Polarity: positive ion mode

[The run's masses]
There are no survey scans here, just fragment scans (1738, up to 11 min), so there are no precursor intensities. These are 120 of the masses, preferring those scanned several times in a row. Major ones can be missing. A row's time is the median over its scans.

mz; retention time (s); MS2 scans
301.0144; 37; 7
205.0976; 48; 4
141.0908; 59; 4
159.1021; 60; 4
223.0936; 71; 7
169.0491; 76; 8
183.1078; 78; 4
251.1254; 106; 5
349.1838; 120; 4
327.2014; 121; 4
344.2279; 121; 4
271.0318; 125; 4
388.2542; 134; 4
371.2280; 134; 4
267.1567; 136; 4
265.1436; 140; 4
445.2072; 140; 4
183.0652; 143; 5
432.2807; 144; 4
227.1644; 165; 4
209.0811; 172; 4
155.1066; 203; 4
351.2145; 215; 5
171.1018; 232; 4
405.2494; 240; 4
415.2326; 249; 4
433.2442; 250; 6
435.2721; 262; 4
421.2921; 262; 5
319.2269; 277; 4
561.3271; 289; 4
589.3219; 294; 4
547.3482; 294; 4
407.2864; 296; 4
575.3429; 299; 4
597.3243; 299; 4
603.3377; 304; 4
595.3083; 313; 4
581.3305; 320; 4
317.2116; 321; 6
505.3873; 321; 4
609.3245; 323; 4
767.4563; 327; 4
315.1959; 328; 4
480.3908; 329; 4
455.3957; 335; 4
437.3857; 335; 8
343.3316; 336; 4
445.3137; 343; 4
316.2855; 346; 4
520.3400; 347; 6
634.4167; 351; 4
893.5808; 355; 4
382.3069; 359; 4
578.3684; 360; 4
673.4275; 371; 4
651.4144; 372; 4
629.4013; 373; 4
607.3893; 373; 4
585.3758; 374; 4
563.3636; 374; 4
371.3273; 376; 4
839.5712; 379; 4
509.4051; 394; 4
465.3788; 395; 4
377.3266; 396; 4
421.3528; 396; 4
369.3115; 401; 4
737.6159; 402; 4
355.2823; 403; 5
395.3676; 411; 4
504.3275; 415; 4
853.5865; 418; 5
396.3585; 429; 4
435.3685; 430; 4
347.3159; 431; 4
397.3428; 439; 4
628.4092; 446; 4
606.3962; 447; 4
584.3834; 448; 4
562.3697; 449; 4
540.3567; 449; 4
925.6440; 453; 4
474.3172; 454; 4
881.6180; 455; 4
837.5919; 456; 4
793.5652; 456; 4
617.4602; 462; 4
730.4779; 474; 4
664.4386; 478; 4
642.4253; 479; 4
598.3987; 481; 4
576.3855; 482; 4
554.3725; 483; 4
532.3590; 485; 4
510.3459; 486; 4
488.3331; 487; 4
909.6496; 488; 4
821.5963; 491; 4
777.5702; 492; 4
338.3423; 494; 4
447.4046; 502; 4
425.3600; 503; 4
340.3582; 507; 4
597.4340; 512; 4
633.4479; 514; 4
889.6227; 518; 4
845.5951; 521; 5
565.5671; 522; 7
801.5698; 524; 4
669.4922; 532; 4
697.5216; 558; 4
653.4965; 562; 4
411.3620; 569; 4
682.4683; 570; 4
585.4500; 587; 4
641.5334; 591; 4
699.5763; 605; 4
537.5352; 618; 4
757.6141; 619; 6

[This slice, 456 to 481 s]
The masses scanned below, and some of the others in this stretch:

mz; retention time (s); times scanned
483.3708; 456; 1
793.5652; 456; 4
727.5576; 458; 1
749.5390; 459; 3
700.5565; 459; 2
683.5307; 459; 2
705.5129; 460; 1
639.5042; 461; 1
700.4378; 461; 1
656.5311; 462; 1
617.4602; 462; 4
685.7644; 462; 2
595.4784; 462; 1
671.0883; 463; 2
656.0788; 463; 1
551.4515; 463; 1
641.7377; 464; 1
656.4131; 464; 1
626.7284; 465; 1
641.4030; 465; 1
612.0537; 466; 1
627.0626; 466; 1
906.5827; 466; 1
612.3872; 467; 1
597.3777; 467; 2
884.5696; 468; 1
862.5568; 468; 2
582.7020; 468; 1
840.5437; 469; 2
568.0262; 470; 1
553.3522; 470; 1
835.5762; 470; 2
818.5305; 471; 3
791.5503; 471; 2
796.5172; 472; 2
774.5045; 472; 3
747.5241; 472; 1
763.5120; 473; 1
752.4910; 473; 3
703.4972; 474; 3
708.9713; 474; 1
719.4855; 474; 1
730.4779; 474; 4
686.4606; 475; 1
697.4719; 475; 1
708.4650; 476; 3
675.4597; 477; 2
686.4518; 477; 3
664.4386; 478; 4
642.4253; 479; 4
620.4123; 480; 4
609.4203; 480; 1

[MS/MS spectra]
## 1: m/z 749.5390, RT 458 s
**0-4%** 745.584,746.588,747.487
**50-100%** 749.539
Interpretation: Best ion formula, uncertain: C38H78NaO12+. Another ion of the same compound would help confirm this.

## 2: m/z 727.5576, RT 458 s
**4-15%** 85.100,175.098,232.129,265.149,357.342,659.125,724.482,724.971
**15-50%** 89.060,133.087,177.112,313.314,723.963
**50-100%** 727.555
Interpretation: Best ion formula, uncertain: C38H79O12+.

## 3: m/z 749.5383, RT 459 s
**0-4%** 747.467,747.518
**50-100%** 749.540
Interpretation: Best ion formula, uncertain: C38H78NaO12+. Another ion of the same compound would help confirm this.

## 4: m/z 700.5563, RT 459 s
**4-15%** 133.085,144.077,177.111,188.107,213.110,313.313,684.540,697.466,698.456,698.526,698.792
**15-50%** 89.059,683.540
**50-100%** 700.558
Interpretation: C36H78NO11+; most likely C36H74O11 as [M+NH4]+. No structure assigned.

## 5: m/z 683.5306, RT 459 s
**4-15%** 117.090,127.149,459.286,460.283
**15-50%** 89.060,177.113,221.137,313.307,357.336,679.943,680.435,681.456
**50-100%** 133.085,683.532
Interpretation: Appears at about the same time as scan 4, and together they fit one molecule, C36H74O11, as [M+NH4]+ there and [M+H]+ here. [M+H]+ of C36H74O11; a weak lead is CCCCCCCCCCCCCCCCOCCOCCOCCOCCOCCOCCOCCOCCOCCOCCO or something close to it.

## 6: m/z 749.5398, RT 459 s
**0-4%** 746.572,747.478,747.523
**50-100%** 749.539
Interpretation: Best ion formula, uncertain: C38H78NaO12+. Another ion of the same compound would help confirm this.

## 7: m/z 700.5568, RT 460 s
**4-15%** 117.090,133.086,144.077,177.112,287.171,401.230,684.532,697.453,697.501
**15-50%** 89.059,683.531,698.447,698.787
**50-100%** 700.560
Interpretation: Elutes with scan 5, and together they fit one molecule, C36H74O11, as [M+H]+ there and [M+NH4]+ here. From this scan alone: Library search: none. No formula scored well. Neutral losses: NH3 to 683.531. Low-mass fragments fit 133.086 C6H13O3+, 89.059 C4H9O2+. Commonly read as 133.086 (polyethylene glycol unit), 89.059 (polyethylene glycol unit), though other structures fit.

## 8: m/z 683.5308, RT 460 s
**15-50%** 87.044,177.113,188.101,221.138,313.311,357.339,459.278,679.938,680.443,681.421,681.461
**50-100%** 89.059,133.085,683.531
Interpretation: Comes out with scan 4, and the two masses fit one molecule, C36H74O11, as [M+NH4]+ there and [M+H]+ here. That would make the ion C36H75O11+.

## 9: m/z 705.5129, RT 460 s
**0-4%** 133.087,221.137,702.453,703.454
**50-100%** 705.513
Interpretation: Appears at about the same time as scan 5, and the two masses fit one molecule, C36H74O11, as [M+H]+ there and [M+Na]+ here. So this ion is probably C36H74NaO11+.

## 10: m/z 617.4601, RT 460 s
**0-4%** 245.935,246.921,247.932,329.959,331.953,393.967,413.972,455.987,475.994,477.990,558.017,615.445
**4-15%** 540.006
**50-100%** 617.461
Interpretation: Best ion formula, uncertain: C32H66NaO9+. Another ion of the same compound would help confirm this.

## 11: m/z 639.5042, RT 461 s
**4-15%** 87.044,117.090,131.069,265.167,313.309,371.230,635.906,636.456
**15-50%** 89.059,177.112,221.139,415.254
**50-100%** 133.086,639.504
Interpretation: C34H71O10+; most likely C34H70O10 as [M+H]+. No structure assigned. Estimated probability 0.75. Likely class: Organooxygen compounds.
Fragment ions:
- 87.044 = C4H7O2+
- 313.309 = C20H41O2+
- 415.254 = C18H39O10+
- 639.504 = C34H71O10+ (precursor)
Structure candidates for C34H70O10 [M+H]+, most likely first:
- 31% CCCCCCCCCCCCCCCCOCCOCCOCCOCCOCCOCCOCCOCCOCCO
- 3% CC(C)(C)OCCCCCCCCCCCCCCOCCOCCOCCOCCOCCOCCOCCOCCO
- 66% not listed

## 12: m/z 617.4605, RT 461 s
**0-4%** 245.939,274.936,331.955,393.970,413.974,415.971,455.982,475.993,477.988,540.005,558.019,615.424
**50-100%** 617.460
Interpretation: Best ion formula, uncertain: C32H66NaO9+. Another ion of the same compound would help confirm this.

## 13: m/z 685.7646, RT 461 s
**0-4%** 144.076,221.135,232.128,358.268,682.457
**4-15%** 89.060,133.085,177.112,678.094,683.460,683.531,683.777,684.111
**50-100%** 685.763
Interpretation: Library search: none. No formula scored well. Low-mass fragments fit 144.076 C5H10N3O2+, 89.060 C4H9O2+. Commonly read as 89.060 (polyethylene glycol unit), though other structures fit.

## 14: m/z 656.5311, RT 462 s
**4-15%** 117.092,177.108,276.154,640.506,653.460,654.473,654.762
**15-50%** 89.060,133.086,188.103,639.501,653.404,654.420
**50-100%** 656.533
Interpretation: Elutes with scan 11, and together they fit one molecule, C34H70O10, as [M+H]+ there and [M+NH4]+ here. The ion is then C34H74NO10+.

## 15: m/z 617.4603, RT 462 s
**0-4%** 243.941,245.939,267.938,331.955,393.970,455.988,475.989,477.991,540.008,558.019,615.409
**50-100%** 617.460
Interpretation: Best ion formula, uncertain: C32H66NaO9+. Another ion of the same compound would help confirm this.

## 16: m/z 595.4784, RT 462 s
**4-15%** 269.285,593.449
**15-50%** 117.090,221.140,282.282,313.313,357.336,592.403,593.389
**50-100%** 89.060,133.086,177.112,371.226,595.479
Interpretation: C32H67O9+; most likely C32H66O9 as [M+H]+. No structure assigned. A better scan would help confirm this. Estimated probability 0.76.
Fragment ions:
- 117.090 = C6H13O2+
- 357.336 = C22H45O3+
- 371.226 = C16H35O9+
- 595.479 = C32H67O9+ (precursor)
Structure candidates for C32H66O9 [M+H]+, most likely first:
- 31% CCCCCCCCCCCCCCCCOCCOCCOCCOCCOCCOCCOCCOCCO
- 4% CC(C)(C)OCCCCCCCCCCCCCCOCCOCCOCCOCCOCCOCCOCCO
- 65% not listed

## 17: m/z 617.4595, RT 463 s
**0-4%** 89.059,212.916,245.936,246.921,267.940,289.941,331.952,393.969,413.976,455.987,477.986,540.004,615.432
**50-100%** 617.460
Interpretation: Appears at about the same time as scan 16, and together they fit one molecule, C32H66O9, as [M+H]+ there and [M+Na]+ here. So this ion is probably C32H66NaO9+.

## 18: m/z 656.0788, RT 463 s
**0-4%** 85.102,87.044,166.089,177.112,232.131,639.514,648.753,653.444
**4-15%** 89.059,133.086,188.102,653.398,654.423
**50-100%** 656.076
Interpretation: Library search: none. No formula scored well. Low-mass fragments fit 133.086 C6H13O3+, 89.059 C4H9O2+, 87.044 C4H7O2+. Commonly read as 133.086 (polyethylene glycol unit), 89.059 (polyethylene glycol unit), though other structures fit.

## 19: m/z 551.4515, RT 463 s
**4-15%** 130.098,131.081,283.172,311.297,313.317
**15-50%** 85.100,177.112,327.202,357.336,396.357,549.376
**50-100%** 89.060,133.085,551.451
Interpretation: C30H63O8+; most likely C30H62O8 as [M+H]+. No structure assigned. A better scan would help confirm this. Estimated probability 0.87.
Fragment ions:
- 357.336 = C22H45O3+
Structure candidates for C30H62O8 [M+H]+, most likely first:
- 28% CCCCCCCCCCCCCCCCOCCOCCOCCOCCOCCOCCOCCO
- 72% not listed

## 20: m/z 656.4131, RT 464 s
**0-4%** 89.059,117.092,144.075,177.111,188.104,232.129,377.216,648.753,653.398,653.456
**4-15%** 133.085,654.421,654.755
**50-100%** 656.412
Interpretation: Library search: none. No formula scored well. Low-mass fragments fit 117.092 C6H13O2+, 89.059 C4H9O2+. Commonly read as 89.059 (polyethylene glycol unit), though other structures fit.

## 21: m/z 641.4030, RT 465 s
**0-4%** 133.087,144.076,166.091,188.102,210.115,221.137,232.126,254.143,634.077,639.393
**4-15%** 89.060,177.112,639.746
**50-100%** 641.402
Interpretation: Best ion formula, uncertain: C36H58NaO8+. A better scan would help confirm this.

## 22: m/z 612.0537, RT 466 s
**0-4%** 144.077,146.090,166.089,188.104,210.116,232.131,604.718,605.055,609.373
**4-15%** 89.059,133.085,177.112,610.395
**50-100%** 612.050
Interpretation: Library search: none. No formula scored well. Low-mass fragments fit 89.059 C4H9O2+. Commonly read as 89.059 (polyethylene glycol unit), though other structures fit.

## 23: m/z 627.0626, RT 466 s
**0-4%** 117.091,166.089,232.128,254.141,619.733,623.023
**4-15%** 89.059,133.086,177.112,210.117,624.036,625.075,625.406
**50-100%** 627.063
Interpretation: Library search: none. No formula scored well. Low-mass fragments fit 133.086 C6H13O3+, 117.091 C6H13O2+, 89.059 C4H9O2+. Commonly read as 133.086 (polyethylene glycol unit), 89.059 (polyethylene glycol unit), though other structures fit.

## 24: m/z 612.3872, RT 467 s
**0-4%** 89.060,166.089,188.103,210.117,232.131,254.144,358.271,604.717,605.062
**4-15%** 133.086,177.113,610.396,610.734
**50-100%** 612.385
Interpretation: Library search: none. No formula scored well. Low-mass fragments fit 133.086 C6H13O3+, 89.060 C4H9O2+. Commonly read as 133.086 (polyethylene glycol unit), 89.060 (polyethylene glycol unit), though other structures fit.

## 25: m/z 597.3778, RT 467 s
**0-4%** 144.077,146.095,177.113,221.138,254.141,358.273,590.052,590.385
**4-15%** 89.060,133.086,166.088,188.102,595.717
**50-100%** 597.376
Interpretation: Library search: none. No formula scored well. Low-mass fragments fit 133.086 C6H13O3+, 89.060 C4H9O2+. Commonly read as 133.086 (polyethylene glycol unit), 89.060 (polyethylene glycol unit), though other structures fit.

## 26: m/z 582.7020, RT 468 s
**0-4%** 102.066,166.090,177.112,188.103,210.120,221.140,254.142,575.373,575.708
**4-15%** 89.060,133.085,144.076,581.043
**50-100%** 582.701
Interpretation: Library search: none. No formula scored well. Low-mass fragments fit 144.076 C5H10N3O2+, 102.066 C3H8N3O+, 89.060 C4H9O2+. Commonly read as 89.060 (polyethylene glycol unit), though other structures fit.

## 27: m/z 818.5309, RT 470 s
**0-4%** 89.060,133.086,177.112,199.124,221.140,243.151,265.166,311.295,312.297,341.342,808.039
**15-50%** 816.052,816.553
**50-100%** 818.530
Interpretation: Best ion formula, uncertain: C46H77NO9P+. A better scan would help confirm this.

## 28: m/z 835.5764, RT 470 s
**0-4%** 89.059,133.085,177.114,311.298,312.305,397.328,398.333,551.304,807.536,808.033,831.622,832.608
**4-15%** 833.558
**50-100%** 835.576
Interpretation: Best ion formula, uncertain: C42H84NaO14+. Another ion of the same compound would help confirm this.

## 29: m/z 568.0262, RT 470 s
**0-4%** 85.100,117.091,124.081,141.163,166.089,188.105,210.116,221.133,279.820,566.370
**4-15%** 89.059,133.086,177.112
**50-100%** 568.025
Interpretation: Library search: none. No formula scored well. Low-mass fragments fit 133.086 C6H13O3+, 117.091 C6H13O2+. Commonly read as 133.086 (polyethylene glycol unit), though other structures fit.

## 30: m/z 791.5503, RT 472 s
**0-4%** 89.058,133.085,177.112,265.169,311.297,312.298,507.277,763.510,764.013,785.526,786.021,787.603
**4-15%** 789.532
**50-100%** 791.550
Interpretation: Best ion formula, uncertain: C41H80N2O10P+. A better scan would help confirm this.

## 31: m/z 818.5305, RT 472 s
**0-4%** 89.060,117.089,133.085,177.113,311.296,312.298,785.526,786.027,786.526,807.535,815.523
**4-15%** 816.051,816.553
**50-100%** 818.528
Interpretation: Best ion formula, uncertain: C46H77NO9P+. A better scan would help confirm this.

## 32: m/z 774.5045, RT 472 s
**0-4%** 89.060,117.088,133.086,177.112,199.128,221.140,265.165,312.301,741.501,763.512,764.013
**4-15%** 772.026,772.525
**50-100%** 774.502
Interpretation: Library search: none. No formula scored well. Low-mass fragments fit 133.086 C6H13O3+, 89.060 C4H9O2+. Commonly read as 133.086 (polyethylene glycol unit), 89.060 (polyethylene glycol unit), though other structures fit.

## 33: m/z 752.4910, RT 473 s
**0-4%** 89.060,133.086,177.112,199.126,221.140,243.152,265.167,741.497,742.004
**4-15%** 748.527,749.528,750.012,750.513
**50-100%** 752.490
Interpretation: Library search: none. No formula scored well. Low-mass fragments fit 133.086 C6H13O3+, 89.060 C4H9O2+. Commonly read as 133.086 (polyethylene glycol unit), though other structures fit.

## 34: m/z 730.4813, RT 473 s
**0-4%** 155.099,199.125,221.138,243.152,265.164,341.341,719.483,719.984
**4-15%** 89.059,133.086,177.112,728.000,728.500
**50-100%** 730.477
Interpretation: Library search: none. No formula scored well. Low-mass fragments fit 133.086 C6H13O3+, 89.059 C4H9O2+. Commonly read as 133.086 (polyethylene glycol unit), 89.059 (polyethylene glycol unit), though other structures fit.

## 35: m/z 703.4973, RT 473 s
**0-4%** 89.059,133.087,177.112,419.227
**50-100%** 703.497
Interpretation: C36H72NaO11+; most likely C36H72O11 as [M+Na]+. No structure assigned. A better scan would help confirm this. Estimated probability 0.80.
Fragment ions:
- 89.059 = C4H9O2+
- 133.087 = C6H13O3+
- 703.497 = C36H72NaO11+ (precursor)
Structure candidates for C36H72O11 [M+Na]+, most likely first:
- 35% CCCCCCCCCCCCCCCCCC(=O)OCCOCCOCCOCCOCCOCCOCCOCCOCCO
- 65% not listed

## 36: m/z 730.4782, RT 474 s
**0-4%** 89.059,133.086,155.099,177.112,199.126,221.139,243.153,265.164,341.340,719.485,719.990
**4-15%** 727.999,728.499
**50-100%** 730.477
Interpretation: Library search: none. No formula scored well. Low-mass fragments fit 133.086 C6H13O3+, 89.059 C4H9O2+. Commonly read as 133.086 (polyethylene glycol unit), 89.059 (polyethylene glycol unit), though other structures fit.

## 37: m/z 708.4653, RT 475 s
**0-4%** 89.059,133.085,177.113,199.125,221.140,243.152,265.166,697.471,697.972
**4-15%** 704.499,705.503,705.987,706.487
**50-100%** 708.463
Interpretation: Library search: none. No formula scored well. Low-mass fragments fit 89.059 C4H9O2+. Commonly read as 89.059 (polyethylene glycol unit), though other structures fit.

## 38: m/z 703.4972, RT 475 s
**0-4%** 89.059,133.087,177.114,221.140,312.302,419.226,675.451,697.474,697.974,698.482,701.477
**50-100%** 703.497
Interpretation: Best ion formula, uncertain: C36H72NaO11+. A better scan would help confirm this.

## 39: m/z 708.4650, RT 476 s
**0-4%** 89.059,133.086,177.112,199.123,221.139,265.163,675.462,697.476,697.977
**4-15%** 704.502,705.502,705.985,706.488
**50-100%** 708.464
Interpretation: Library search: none. No formula scored well. Low-mass fragments fit 133.086 C6H13O3+, 89.059 C4H9O2+. Commonly read as 133.086 (polyethylene glycol unit), 89.059 (polyethylene glycol unit), though other structures fit.

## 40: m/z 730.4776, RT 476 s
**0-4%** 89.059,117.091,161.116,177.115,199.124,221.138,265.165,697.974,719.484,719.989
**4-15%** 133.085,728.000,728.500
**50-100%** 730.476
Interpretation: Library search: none. No formula scored well. Low-mass fragments fit 117.091 C6H13O2+, 89.059 C4H9O2+. Commonly read as 89.059 (polyethylene glycol unit), though other structures fit.

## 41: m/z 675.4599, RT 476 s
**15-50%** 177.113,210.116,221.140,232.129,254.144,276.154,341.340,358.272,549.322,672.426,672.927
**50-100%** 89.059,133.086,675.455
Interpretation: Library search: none. No formula scored well. Low-mass fragments fit 133.086 C6H13O3+, 89.059 C4H9O2+. Commonly read as 133.086 (polyethylene glycol unit), 89.059 (polyethylene glycol unit), though other structures fit.

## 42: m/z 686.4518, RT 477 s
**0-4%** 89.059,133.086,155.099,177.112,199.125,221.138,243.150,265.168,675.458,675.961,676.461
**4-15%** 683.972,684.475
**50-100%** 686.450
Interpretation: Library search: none. No formula scored well. Low-mass fragments fit 133.086 C6H13O3+, 89.059 C4H9O2+. Commonly read as 133.086 (polyethylene glycol unit), 89.059 (polyethylene glycol unit), though other structures fit.

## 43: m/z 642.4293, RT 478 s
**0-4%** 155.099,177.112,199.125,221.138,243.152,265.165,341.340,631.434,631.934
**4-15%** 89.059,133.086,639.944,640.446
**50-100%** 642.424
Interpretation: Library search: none. No formula scored well. Low-mass fragments fit 133.086 C6H13O3+, 89.059 C4H9O2+. Commonly read as 133.086 (polyethylene glycol unit), 89.059 (polyethylene glycol unit), though other structures fit.

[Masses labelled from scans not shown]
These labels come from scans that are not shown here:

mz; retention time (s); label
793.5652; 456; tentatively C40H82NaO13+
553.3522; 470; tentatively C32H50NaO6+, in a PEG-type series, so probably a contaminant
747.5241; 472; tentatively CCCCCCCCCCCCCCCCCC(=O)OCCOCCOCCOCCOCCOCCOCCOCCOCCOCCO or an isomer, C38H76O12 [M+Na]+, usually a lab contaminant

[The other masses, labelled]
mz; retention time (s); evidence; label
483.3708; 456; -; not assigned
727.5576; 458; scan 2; tentatively C38H79O12+
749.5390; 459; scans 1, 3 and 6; tentatively C38H78NaO12+
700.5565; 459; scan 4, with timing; probably [M+NH4]+ of the molecule that gives 683.5307 (C36H74O11), usually a lab contaminant
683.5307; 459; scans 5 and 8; tentatively CCCCCCCCCCCCCCCCOCCOCCOCCOCCOCCOCCOCCOCCOCCOCCO or an isomer, C36H74O11 [M+H]+, usually a lab contaminant
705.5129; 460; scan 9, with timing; probably [M+Na]+ of the molecule that gives 683.5307 (C36H74O11), usually a lab contaminant
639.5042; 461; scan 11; probably C34H70O10 [M+H]+
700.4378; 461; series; likely a PEG-type polymer or detergent, in a series with steps of C2H4O
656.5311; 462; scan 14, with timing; probably [M+NH4]+ of the molecule that gives 639.5042 (C34H70O10)
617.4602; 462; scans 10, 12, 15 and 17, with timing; probably [M+Na]+ of the molecule that gives 595.4784 (C32H66O9)
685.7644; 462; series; likely a PEG-type polymer or detergent, in a series with steps of C2H4O
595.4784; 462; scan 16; probably C32H66O9 [M+H]+
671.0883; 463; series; likely a PEG-type polymer or detergent, in a series with steps of C2H4O
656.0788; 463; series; likely a PEG-type polymer or detergent, in a series with steps of C2H4O
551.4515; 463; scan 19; probably C30H62O8 [M+H]+
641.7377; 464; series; likely a PEG-type polymer or detergent, in a series with steps of C2H4O
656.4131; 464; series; likely a PEG-type polymer or detergent, in a series with steps of C2H4O
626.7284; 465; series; likely a PEG-type polymer or detergent, in a series with steps of C2H4O
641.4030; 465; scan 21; tentatively C36H58NaO8+, in a PEG-type series, so probably a contaminant
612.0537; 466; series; likely a PEG-type polymer or detergent, in a series with steps of C2H4O
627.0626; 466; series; likely a PEG-type polymer or detergent, in a series with steps of C2H4O
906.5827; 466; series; likely a PEG-type polymer or detergent, in a series with steps of C2H4O
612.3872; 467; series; likely a PEG-type polymer or detergent, in a series with steps of C2H4O
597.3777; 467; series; likely a PEG-type polymer or detergent, in a series with steps of C2H4O
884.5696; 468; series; likely a PEG-type polymer or detergent, in a series with steps of C2H4O
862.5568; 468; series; likely a PEG-type polymer or detergent, in a series with steps of C2H4O
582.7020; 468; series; likely a PEG-type polymer or detergent, in a series with steps of C2H4O
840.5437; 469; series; likely a PEG-type polymer or detergent, in a series with steps of C2H4O
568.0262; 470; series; likely a PEG-type polymer or detergent, in a series with steps of C2H4O
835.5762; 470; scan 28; tentatively C42H84NaO14+
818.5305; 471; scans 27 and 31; tentatively C46H77NO9P+, in a PEG-type series, so probably a contaminant
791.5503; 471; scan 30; tentatively C41H80N2O10P+
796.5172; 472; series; likely a PEG-type polymer or detergent, in a series with steps of C2H4O
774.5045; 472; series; likely a PEG-type polymer or detergent, in a series with steps of C2H4O
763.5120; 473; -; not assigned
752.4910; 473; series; likely a PEG-type polymer or detergent, in a series with steps of C2H4O
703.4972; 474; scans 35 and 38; probably C36H72O11 [M+Na]+
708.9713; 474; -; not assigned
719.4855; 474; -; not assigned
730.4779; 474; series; likely a PEG-type polymer or detergent, in a series with steps of C2H4O
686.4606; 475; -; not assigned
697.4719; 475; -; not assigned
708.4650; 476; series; likely a PEG-type polymer or detergent, in a series with steps of C2H4O
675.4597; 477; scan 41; not assigned
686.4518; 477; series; likely a PEG-type polymer or detergent, in a series with steps of C2H4O
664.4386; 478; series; likely a PEG-type polymer or detergent, in a series with steps of C2H4O
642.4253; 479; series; likely a PEG-type polymer or detergent, in a series with steps of C2H4O
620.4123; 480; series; likely a PEG-type polymer or detergent, in a series with steps of C2H4O
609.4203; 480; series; likely a PEG-type polymer or detergent, in a series with steps of C2H4O

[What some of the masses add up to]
- At 459 s, 3 masses probably come from one molecule, tentatively CCCCCCCCCCCCCCCCOCCOCCOCCOCCOCCOCCOCCOCCOCCOCCO or an isomer (C36H74O11), usually a lab contaminant: 683.5307 [M+H]+, 705.5129 [M+Na]+ and 700.5565 [M+NH4]+.
- At 461 s, 2 masses probably come from one molecule, C34H70O10: 639.5042 [M+H]+ and 656.5311 [M+NH4]+.
- At 462 s, 2 masses probably come from one molecule, C32H66O9: 595.4784 [M+H]+ and 617.4602 [M+Na]+.